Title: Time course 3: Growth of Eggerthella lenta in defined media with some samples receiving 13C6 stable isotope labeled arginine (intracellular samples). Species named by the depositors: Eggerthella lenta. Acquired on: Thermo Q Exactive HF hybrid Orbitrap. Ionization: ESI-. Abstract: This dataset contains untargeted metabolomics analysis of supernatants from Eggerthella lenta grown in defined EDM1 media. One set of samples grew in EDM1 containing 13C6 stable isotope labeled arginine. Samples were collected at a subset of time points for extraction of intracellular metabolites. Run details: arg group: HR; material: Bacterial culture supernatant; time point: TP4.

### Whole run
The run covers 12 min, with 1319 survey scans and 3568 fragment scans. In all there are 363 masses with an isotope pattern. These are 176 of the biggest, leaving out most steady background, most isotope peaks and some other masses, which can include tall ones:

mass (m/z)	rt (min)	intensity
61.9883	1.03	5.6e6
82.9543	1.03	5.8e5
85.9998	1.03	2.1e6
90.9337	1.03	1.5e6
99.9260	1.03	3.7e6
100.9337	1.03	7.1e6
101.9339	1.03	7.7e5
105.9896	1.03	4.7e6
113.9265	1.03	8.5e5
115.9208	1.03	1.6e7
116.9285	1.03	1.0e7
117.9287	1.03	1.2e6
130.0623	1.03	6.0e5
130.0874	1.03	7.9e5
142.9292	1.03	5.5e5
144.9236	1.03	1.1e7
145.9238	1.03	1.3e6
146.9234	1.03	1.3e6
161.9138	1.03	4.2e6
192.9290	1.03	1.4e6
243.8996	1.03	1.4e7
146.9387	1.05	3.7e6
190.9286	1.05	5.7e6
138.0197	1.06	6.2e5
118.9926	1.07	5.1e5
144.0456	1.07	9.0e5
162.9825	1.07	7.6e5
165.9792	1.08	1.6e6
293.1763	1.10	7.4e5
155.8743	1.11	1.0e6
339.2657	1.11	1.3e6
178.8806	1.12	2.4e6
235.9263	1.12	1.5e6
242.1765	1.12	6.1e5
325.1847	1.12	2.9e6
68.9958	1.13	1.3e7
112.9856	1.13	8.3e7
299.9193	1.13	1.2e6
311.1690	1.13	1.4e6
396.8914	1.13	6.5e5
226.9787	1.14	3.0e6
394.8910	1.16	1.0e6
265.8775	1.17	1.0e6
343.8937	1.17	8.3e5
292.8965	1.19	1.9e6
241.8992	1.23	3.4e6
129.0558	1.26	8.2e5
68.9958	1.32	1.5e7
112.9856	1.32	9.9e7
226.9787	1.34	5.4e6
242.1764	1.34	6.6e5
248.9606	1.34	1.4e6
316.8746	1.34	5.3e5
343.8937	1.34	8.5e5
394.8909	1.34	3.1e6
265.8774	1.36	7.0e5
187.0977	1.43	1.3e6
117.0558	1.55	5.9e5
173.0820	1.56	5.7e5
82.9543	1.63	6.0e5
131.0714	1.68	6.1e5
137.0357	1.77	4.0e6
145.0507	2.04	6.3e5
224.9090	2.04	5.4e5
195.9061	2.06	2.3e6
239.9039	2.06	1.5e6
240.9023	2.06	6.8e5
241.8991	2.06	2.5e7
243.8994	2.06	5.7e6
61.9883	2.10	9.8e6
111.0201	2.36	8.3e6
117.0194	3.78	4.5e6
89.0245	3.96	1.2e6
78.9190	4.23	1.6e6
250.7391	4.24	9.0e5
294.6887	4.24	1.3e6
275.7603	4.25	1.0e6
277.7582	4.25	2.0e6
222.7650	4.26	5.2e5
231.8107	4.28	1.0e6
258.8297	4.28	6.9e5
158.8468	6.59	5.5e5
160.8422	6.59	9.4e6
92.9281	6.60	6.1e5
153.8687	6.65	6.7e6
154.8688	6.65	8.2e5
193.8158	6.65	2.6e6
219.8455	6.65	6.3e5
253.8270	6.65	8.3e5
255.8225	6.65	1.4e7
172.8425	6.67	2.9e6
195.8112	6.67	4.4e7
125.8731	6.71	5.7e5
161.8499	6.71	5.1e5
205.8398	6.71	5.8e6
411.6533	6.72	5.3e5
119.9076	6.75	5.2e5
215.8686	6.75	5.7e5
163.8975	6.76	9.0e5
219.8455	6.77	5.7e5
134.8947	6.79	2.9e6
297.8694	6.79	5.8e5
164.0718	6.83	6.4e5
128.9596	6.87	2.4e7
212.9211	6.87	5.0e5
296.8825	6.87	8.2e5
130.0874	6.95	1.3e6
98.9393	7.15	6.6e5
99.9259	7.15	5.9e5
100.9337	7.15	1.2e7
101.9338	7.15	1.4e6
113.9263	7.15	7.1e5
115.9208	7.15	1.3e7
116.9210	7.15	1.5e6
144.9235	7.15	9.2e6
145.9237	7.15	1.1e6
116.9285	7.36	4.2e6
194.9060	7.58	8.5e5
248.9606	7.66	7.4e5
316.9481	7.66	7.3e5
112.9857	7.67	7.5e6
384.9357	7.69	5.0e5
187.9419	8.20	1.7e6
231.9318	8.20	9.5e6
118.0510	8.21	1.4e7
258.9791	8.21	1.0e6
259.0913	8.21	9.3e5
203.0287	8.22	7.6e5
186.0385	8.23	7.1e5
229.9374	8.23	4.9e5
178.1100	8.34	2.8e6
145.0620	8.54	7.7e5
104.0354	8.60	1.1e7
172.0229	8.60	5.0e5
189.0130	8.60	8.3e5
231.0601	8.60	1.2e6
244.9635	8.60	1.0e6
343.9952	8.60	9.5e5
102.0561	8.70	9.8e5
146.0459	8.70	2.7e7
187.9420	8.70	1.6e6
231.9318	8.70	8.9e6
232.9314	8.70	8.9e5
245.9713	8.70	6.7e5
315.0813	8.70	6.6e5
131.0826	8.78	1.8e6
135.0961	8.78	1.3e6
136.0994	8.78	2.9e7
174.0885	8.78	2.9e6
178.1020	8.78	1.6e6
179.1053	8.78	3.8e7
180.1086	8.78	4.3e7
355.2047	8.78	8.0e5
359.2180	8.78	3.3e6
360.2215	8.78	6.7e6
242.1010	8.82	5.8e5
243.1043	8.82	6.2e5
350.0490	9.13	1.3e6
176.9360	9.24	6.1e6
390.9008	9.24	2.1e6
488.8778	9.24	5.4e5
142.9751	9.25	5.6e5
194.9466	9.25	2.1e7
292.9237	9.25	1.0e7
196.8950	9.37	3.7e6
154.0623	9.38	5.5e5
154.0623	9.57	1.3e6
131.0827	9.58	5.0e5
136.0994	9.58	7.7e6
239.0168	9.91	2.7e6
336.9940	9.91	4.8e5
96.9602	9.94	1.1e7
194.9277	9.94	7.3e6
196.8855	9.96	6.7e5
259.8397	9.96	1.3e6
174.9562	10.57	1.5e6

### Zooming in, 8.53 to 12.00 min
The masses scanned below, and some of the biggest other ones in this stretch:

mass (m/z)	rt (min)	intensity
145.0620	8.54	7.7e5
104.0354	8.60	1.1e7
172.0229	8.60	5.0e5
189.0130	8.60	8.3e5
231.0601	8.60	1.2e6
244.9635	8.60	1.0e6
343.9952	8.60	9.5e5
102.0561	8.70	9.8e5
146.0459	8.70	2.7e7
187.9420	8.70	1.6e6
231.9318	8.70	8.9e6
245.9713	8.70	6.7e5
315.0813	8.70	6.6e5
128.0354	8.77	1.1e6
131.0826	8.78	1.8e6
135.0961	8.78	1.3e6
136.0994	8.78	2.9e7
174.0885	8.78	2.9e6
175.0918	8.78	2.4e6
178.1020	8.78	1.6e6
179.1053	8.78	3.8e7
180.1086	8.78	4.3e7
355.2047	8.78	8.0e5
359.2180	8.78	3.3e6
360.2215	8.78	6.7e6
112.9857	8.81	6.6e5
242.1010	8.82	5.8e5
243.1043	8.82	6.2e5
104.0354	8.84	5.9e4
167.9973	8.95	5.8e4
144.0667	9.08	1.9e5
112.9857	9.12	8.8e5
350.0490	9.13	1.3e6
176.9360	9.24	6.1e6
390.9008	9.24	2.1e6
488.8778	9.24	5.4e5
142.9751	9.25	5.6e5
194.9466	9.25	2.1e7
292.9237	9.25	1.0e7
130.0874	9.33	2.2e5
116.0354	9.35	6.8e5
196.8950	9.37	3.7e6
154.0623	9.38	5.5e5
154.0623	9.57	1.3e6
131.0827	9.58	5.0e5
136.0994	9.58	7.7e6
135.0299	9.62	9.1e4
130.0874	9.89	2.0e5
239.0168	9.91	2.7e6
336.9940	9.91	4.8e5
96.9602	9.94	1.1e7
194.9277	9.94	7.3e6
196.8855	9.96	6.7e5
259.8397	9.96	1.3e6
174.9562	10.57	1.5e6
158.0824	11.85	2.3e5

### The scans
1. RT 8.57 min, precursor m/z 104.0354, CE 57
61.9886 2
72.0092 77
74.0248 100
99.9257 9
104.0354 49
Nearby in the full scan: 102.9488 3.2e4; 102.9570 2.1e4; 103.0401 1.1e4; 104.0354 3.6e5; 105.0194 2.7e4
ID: SERINE, NC(CO)C(=O)O; C3H7NO3, [M-H]-. No standard was run. Confidence 0.92. Likely class: Carboxylic acids and derivatives.
Fragment ions:
  72.0092 C2H2NO2- (CH4O lost)
  74.0248 C2H4NO2- glycinate
  104.0354 C3H6NO3- precursor
Chance of each structure for C3H7NO3 [M-H]-:
  SERINE, NC(CO)C(=O)O, p=92%
  none of these, p=8%

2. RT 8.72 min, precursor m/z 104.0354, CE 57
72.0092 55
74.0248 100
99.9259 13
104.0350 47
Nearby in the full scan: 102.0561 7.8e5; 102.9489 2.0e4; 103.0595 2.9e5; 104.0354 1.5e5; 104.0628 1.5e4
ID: SERINE, NC(CO)C(=O)O; C3H7NO3, [M-H]-. No standard was run. Confidence 0.92. Likely class: Carboxylic acids and derivatives.
Fragment ions:
  72.0092 C2H2NO2- (CH4O lost)
  74.0248 C2H4NO2- glycinate
  104.0350 C3H6NO3- precursor
Chance of each structure for C3H7NO3 [M-H]-:
  SERINE, NC(CO)C(=O)O, p=92%
  none of these, p=8%

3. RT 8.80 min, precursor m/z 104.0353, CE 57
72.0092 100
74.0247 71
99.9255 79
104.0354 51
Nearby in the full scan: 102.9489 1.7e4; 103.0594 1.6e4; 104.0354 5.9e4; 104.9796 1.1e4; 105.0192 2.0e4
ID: SERINE, NC(CO)C(=O)O; C3H7NO3, [M-H]-. No standard was run. Confidence 0.92.
Fragment ions:
  72.0092 C2H2NO2- (CH4O lost)
  74.0247 C2H4NO2- glycinate
  104.0354 C3H6NO3- precursor
Chance of each structure for C3H7NO3 [M-H]-:
  SERINE, NC(CO)C(=O)O, p=92%
  none of these, p=8%

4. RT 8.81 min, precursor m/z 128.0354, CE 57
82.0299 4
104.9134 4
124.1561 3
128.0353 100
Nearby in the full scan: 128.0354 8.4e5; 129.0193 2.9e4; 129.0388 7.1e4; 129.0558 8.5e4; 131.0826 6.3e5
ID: Ion formula C5H6NO3-; adduct and structure open.

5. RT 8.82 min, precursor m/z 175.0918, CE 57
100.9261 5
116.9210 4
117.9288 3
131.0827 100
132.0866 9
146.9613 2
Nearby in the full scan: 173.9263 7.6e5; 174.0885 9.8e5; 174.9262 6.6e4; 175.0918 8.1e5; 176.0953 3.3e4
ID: [M-H]- of C6H13N3O3, probably Citrulline, NC(=O)NCCCC(N)C(=O)O. What was isolated is the M+1 isotope of that ion. Confidence 0.82.

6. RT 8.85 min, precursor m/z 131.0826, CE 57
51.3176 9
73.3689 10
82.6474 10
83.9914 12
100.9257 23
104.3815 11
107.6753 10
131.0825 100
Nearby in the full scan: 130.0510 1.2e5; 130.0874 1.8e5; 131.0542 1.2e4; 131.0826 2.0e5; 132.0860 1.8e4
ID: Ion formula C5H11N2O2-; adduct and structure open. A better scan would help confirm this.

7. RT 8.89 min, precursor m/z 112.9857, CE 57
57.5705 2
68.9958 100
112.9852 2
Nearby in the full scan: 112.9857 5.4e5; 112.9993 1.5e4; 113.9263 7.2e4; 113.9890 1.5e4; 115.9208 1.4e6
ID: Tentatively Trifluoroacetic acid, O=C(O)C(F)(F)F (C2HF3O2, [M-H]-). A better scan would help confirm this. Confidence 0.52.
Fragment ions:
  68.9958 CF3- (CO2 lost)
  112.9852 C2F3O2- precursor
Chance of each structure for C2HF3O2 [M-H]-:
  Trifluoroacetic acid, O=C(O)C(F)(F)F, p=52%
  2,2-difluoro-2-hydroxyacetyl fluoride, O=C(F)C(O)(F)F, p=6%
  3,3,4-trifluorodioxetane, FC1OOC1(F)F, p=3%
  none of these, p=39%

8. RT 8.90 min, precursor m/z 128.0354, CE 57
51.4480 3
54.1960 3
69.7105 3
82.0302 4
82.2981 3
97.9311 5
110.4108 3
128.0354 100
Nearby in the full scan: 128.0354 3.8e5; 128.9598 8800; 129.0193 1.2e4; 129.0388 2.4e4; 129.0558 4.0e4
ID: Ion formula C5H6NO3-; adduct and structure open. A better scan would help confirm this.

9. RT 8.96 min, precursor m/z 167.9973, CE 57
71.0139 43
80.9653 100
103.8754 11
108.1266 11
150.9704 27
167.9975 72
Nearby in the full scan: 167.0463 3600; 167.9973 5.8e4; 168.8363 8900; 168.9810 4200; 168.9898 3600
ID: [M-H]- of C3H7NO5S, probably cysteic acid, NC(CS(=O)(=O)O)C(=O)O. Confidence 0.79. Likely class: Carboxylic acids and derivatives.
Fragment ions:
  71.0139 C3H3O2- (H3NO3S lost)
  80.9653 HO3S- (C3H5NO2 lost)
  150.9704 C3H3O5S- (NH3 lost)
  167.9975 C3H6NO5S- precursor
Chance of each structure for C3H7NO5S [M-H]-:
  cysteic acid, NC(CS(=O)(=O)O)C(=O)O, p=79%
  none of these, p=21%

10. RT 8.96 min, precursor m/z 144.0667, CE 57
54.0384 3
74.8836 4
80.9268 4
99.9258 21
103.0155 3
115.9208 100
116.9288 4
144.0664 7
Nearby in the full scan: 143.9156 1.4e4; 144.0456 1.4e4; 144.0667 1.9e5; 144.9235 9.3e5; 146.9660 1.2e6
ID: Best ion formula, uncertain: C6H10NO3-. A better scan would help confirm this. Some main peaks are unassigned, so the spectrum may be mixed.

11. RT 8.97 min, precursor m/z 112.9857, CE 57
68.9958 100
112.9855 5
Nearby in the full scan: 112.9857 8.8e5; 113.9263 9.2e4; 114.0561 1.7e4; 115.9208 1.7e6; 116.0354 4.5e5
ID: Tentatively Trifluoroacetic acid, O=C(O)C(F)(F)F (C2HF3O2, [M-H]-). A better scan would help confirm this. Confidence 0.59.
Fragment ions:
  68.9958 CF3- (CO2 lost)
  112.9855 C2F3O2- precursor
Chance of each structure for C2HF3O2 [M-H]-:
  Trifluoroacetic acid, O=C(O)C(F)(F)F, p=59%
  2,2-difluoro-2-hydroxyacetyl fluoride, O=C(F)C(O)(F)F, p=6%
  3,3,4-trifluorodioxetane, FC1OOC1(F)F, p=4%
  none of these, p=31%

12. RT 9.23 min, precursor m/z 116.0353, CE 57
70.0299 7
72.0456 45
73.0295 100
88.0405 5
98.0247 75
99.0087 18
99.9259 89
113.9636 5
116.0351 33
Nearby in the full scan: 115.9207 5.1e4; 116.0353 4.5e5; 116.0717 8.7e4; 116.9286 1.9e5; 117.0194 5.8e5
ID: Ion formula C4H6NO3-; adduct and structure open. Confidence 1.00.
Fragment ions:
  70.0299 C3H4NO- (CH2O2 lost)
  72.0456 C3H6NO- (CO2 lost)
  73.0295 C3H5O2- (HNCO lost)
  88.0405 C3H6NO2- (CO lost)
  98.0247 C4H4NO2- (H2O lost)
  99.0087 C4H3O3- (NH3 lost)
  116.0351 C4H6NO3- precursor

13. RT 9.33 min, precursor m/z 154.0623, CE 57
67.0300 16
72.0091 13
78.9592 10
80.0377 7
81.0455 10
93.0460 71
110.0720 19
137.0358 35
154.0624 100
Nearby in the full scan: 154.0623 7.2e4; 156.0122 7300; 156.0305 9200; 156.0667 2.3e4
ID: [M-H]- of histidine (C6H9N3O2); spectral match. n1c[nH]c(CC(N)C(=O)O)c1 Isomers are not excluded.
Fragment ions:
  67.0300 C3H3N2- (C3H5NO2 lost)
  72.0091 C2H2NO2- (C4H6N2 lost)
  80.0377 C4H4N2-•
  81.0455 C4H5N2- (piece *Cc1cnc[nH]1)
  93.0460 C5H5N2- (CH3NO2 lost)
  110.0720 C5H8N3- (CO2 lost)
  137.0358 C6H5N2O2- (NH3 lost)
  154.0624 C6H8N3O2- precursor

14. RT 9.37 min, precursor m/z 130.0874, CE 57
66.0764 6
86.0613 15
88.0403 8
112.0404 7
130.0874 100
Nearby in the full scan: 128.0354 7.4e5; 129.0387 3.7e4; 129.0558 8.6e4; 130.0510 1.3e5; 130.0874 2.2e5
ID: Ion C6H12NO2-, likely [M-H]- of C6H13NO2; structure open. Confidence 0.95. Likely class: Carboxylic acids and derivatives.
Fragment ions:
  86.0613 C4H8NO- (C2H4O lost)
  88.0403 C3H6NO2- (C3H6 lost)
  130.0874 C6H12NO2- precursor
Chance of each structure for C6H13NO2 [M-H]-:
  Leucine, CC(C)CC(N)C(=O)O, p=14%
  none of these, p=86%

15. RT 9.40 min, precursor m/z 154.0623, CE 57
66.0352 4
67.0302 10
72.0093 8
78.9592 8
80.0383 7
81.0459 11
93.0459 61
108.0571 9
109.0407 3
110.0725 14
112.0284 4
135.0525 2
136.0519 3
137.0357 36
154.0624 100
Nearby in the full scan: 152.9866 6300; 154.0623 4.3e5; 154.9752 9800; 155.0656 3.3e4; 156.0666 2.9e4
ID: C6H9N3O2, seen as [M-H]-. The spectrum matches histidine, NC(Cc1cnc[nH]1)C(=O)O (MSI level 2).
Fragment ions:
  66.0352 C4H4N- (C2H4N2O2 lost)
  67.0302 C3H3N2- (C3H5NO2 lost)
  72.0093 C2H2NO2- (C4H6N2 lost)
  80.0383 C4H4N2-•
  81.0459 C4H5N2- (piece *Cc1cnc[nH]1)
  93.0459 C5H5N2- (CH3NO2 lost)
  108.0571 C5H6N3- (CH2O2 lost)
  109.0407 C5H5N2O- (CH3NO lost)
  110.0725 C5H8N3- (CO2 lost)
  136.0519 C6H6N3O- (H2O lost)
  137.0357 C6H5N2O2- (NH3 lost)
  154.0624 C6H8N3O2- precursor

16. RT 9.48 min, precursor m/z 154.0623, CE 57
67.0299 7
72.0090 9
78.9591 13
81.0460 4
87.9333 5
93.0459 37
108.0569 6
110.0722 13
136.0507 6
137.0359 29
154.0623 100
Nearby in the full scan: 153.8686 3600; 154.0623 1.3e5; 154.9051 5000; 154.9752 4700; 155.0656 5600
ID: Neutral formula C6H9N3O2 ([M-H]-); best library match histidine, SMILES NC(Cc1cnc[nH]1)C(=O)O. No standard was run, so an isomer is possible. Compound class: Organic acids and derivatives / Carboxylic acids and derivatives.
Fragment ions:
  67.0299 C3H3N2- (C3H5NO2 lost)
  72.0090 C2H2NO2- (C4H6N2 lost)
  81.0460 C4H5N2- (piece *Cc1cnc[nH]1)
  93.0459 C5H5N2- (CH3NO2 lost)
  108.0569 C5H6N3- (CH2O2 lost)
  110.0722 C5H8N3- (CO2 lost)
  137.0359 C6H5N2O2- (NH3 lost)
  154.0623 C6H8N3O2- precursor

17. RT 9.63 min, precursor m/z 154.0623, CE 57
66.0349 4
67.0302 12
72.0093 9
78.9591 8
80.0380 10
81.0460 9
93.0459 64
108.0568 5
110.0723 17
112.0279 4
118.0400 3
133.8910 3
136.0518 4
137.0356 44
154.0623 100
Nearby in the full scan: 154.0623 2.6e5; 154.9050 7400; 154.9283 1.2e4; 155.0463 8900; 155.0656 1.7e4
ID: Putatively histidine (C6H9N3O2, [M-H]-): NC(Cc1cnc[nH]1)C(=O)O Stereochemistry is not determined.
Fragment ions:
  66.0349 C4H4N- (C2H4N2O2 lost)
  67.0302 C3H3N2- (C3H5NO2 lost)
  72.0093 C2H2NO2- (C4H6N2 lost)
  80.0380 C4H4N2-•
  81.0460 C4H5N2- (piece *Cc1cnc[nH]1)
  93.0459 C5H5N2- (CH3NO2 lost)
  108.0568 C5H6N3- (CH2O2 lost)
  110.0723 C5H8N3- (CO2 lost)
  136.0518 C6H6N3O- (H2O lost)
  137.0356 C6H5N2O2- (NH3 lost)
  154.0623 C6H8N3O2- precursor

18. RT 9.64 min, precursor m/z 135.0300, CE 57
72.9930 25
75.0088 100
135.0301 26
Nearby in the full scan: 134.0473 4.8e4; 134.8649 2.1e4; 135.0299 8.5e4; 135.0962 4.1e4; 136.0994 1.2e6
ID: Ion formula C4H7O5-; adduct and structure open. Confidence 1.00.
Fragment ions:
  72.9930 C2HO3- (C2H6O2 lost)
  75.0088 C2H3O3- (C2H4O2 lost)
  135.0301 C4H7O5- precursor

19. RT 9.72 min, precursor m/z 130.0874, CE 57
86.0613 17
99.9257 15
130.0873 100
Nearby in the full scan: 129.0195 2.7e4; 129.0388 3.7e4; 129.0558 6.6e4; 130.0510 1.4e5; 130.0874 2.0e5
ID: Ion formula C6H12NO2-; adduct and structure open. Confidence 0.98.
Fragment ions:
  86.0613 C4H8NO- (C2H4O lost)
  130.0873 C6H12NO2- precursor

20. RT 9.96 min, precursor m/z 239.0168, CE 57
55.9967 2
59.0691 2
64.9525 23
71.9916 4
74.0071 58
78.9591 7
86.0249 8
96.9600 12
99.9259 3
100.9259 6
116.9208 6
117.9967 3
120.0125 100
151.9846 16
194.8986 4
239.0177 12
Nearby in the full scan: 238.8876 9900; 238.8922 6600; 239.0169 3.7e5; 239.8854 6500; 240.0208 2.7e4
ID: Neutral formula C6H12N2O4S2 ([M-H]-); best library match Cystine, SMILES NC(CSSCC(N)C(=O)O)C(=O)O. Stereochemistry is not determined. (Organic acids and derivatives > Carboxylic acids and derivatives).
Fragment ions:
  64.9525 HS2-
  71.9916 C2H2NS-
  74.0071 C2H4NS-
  86.0249 C3H4NO2-
  117.9967 C3H4NO2S-
  120.0125 C3H6NO2S-
  151.9846 C3H6NO2S2- (C3H5NO2 lost)
  239.0177 C6H11N2O4S2- precursor

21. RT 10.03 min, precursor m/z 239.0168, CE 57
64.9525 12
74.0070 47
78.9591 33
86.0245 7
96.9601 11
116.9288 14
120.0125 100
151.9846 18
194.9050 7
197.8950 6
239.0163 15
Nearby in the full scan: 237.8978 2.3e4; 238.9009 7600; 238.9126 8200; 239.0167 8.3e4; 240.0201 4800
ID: Cystine, NC(CSSCC(N)C(=O)O)C(=O)O; C6H12N2O4S2, [M-H]-. No standard was run. Confidence 0.93.
Fragment ions:
  64.9525 HS2-
  74.0070 C2H4NS-
  86.0245 C3H4NO2-
  96.9601 HO4S-
  120.0125 C3H6NO2S-
  151.9846 C3H6NO2S2- (C3H5NO2 lost)
  239.0163 C6H11N2O4S2- precursor
Chance of each structure for C6H12N2O4S2 [M-H]-:
  Cystine, NC(CSSCC(N)C(=O)O)C(=O)O, p=93%
  none of these, p=7%

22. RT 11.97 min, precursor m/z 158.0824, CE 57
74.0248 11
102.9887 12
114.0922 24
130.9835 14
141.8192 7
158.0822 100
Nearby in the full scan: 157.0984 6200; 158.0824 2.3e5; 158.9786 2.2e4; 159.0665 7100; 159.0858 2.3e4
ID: Ion C7H12NO3-, likely [M-H]- of C7H13NO3; structure open. Confidence 0.98.
Fragment ions:
  74.0248 C2H4NO2- (C5H8O lost)
  114.0922 C6H12NO- (CO2 lost)
  158.0822 C7H12NO3- precursor
Chance of each structure for C7H13NO3 [M-H]-:
  2-methylbutyrylglycine, CCC(C)C(=O)NCC(=O)O, p=48%
  Isovalerylglycine, CC(C)CC(=O)NCC(=O)O, p=8%
  Gly-C5:0, CCCCC(=O)NCC(=O)O, p=5%
  none of these, p=39%

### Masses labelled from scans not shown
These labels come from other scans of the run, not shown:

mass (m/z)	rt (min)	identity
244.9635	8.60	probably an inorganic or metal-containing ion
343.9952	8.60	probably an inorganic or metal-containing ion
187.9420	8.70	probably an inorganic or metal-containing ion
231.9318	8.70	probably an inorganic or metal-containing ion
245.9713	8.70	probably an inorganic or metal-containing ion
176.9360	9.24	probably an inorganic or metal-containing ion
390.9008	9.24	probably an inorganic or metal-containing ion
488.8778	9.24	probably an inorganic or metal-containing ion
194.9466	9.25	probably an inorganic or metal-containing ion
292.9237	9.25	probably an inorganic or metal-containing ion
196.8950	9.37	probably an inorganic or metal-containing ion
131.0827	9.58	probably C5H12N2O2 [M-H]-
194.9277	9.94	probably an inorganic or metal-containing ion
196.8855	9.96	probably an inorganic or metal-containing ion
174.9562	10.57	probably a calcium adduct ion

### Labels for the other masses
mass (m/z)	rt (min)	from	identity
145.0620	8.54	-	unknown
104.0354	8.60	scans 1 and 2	SERINE, C3H7NO3 [M-H]-
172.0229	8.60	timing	probably [M-H+HCOONa]- of the molecule that gives 104.0354 (SERINE)
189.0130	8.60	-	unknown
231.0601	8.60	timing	probably [2M+Na-2H]- of the molecule that gives 104.0354 (SERINE)
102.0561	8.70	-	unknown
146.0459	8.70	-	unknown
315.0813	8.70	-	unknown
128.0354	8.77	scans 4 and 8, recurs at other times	probably C5H6NO3- (perhaps background, or a peak's tail)
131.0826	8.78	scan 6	probably C5H11N2O2-
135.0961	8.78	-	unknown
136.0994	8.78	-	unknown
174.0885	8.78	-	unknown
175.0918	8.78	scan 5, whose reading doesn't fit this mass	unknown
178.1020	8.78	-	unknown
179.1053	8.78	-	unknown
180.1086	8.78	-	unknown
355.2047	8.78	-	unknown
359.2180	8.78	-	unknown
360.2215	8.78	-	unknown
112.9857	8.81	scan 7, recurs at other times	tentatively Trifluoroacetic acid, C2HF3O2 [M-H]-, usually a lab contaminant (perhaps background, or a peak's tail)
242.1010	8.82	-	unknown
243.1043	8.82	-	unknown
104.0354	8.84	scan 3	SERINE, C3H7NO3 [M-H]-
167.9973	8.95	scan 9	likely cysteic acid, C3H7NO5S [M-H]-
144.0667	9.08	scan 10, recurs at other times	tentatively C6H10NO3- (the spectrum may be mixed) (perhaps background, or a peak's tail)
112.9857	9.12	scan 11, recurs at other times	tentatively Trifluoroacetic acid, C2HF3O2 [M-H]-, usually a lab contaminant (perhaps background, or a peak's tail)
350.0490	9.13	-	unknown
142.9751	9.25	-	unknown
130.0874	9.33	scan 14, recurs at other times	probably C6H13NO2 [M-H]- (perhaps background, or a peak's tail)
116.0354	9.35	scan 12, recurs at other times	C4H6NO3- (perhaps background, or a peak's tail)
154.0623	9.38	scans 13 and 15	putatively histidine, C6H9N3O2 [M-H]-
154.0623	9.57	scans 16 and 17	putatively histidine, C6H9N3O2 [M-H]-
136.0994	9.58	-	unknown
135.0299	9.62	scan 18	C4H7O5-
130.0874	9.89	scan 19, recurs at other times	C6H12NO2- (perhaps background, or a peak's tail)
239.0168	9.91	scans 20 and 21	putatively Cystine, C6H12N2O4S2 [M-H]-
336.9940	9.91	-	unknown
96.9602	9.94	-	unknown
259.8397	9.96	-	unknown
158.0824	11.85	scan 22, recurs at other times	probably C7H13NO3 [M-H]- (perhaps background, or a peak's tail)

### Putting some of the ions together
- At 8.60 min, 3 masses probably come from one molecule, SERINE (C3H7NO3): 104.0354 [M-H]-, 172.0229 [M-H+HCOONa]- and 231.0601 [2M+Na-2H]-.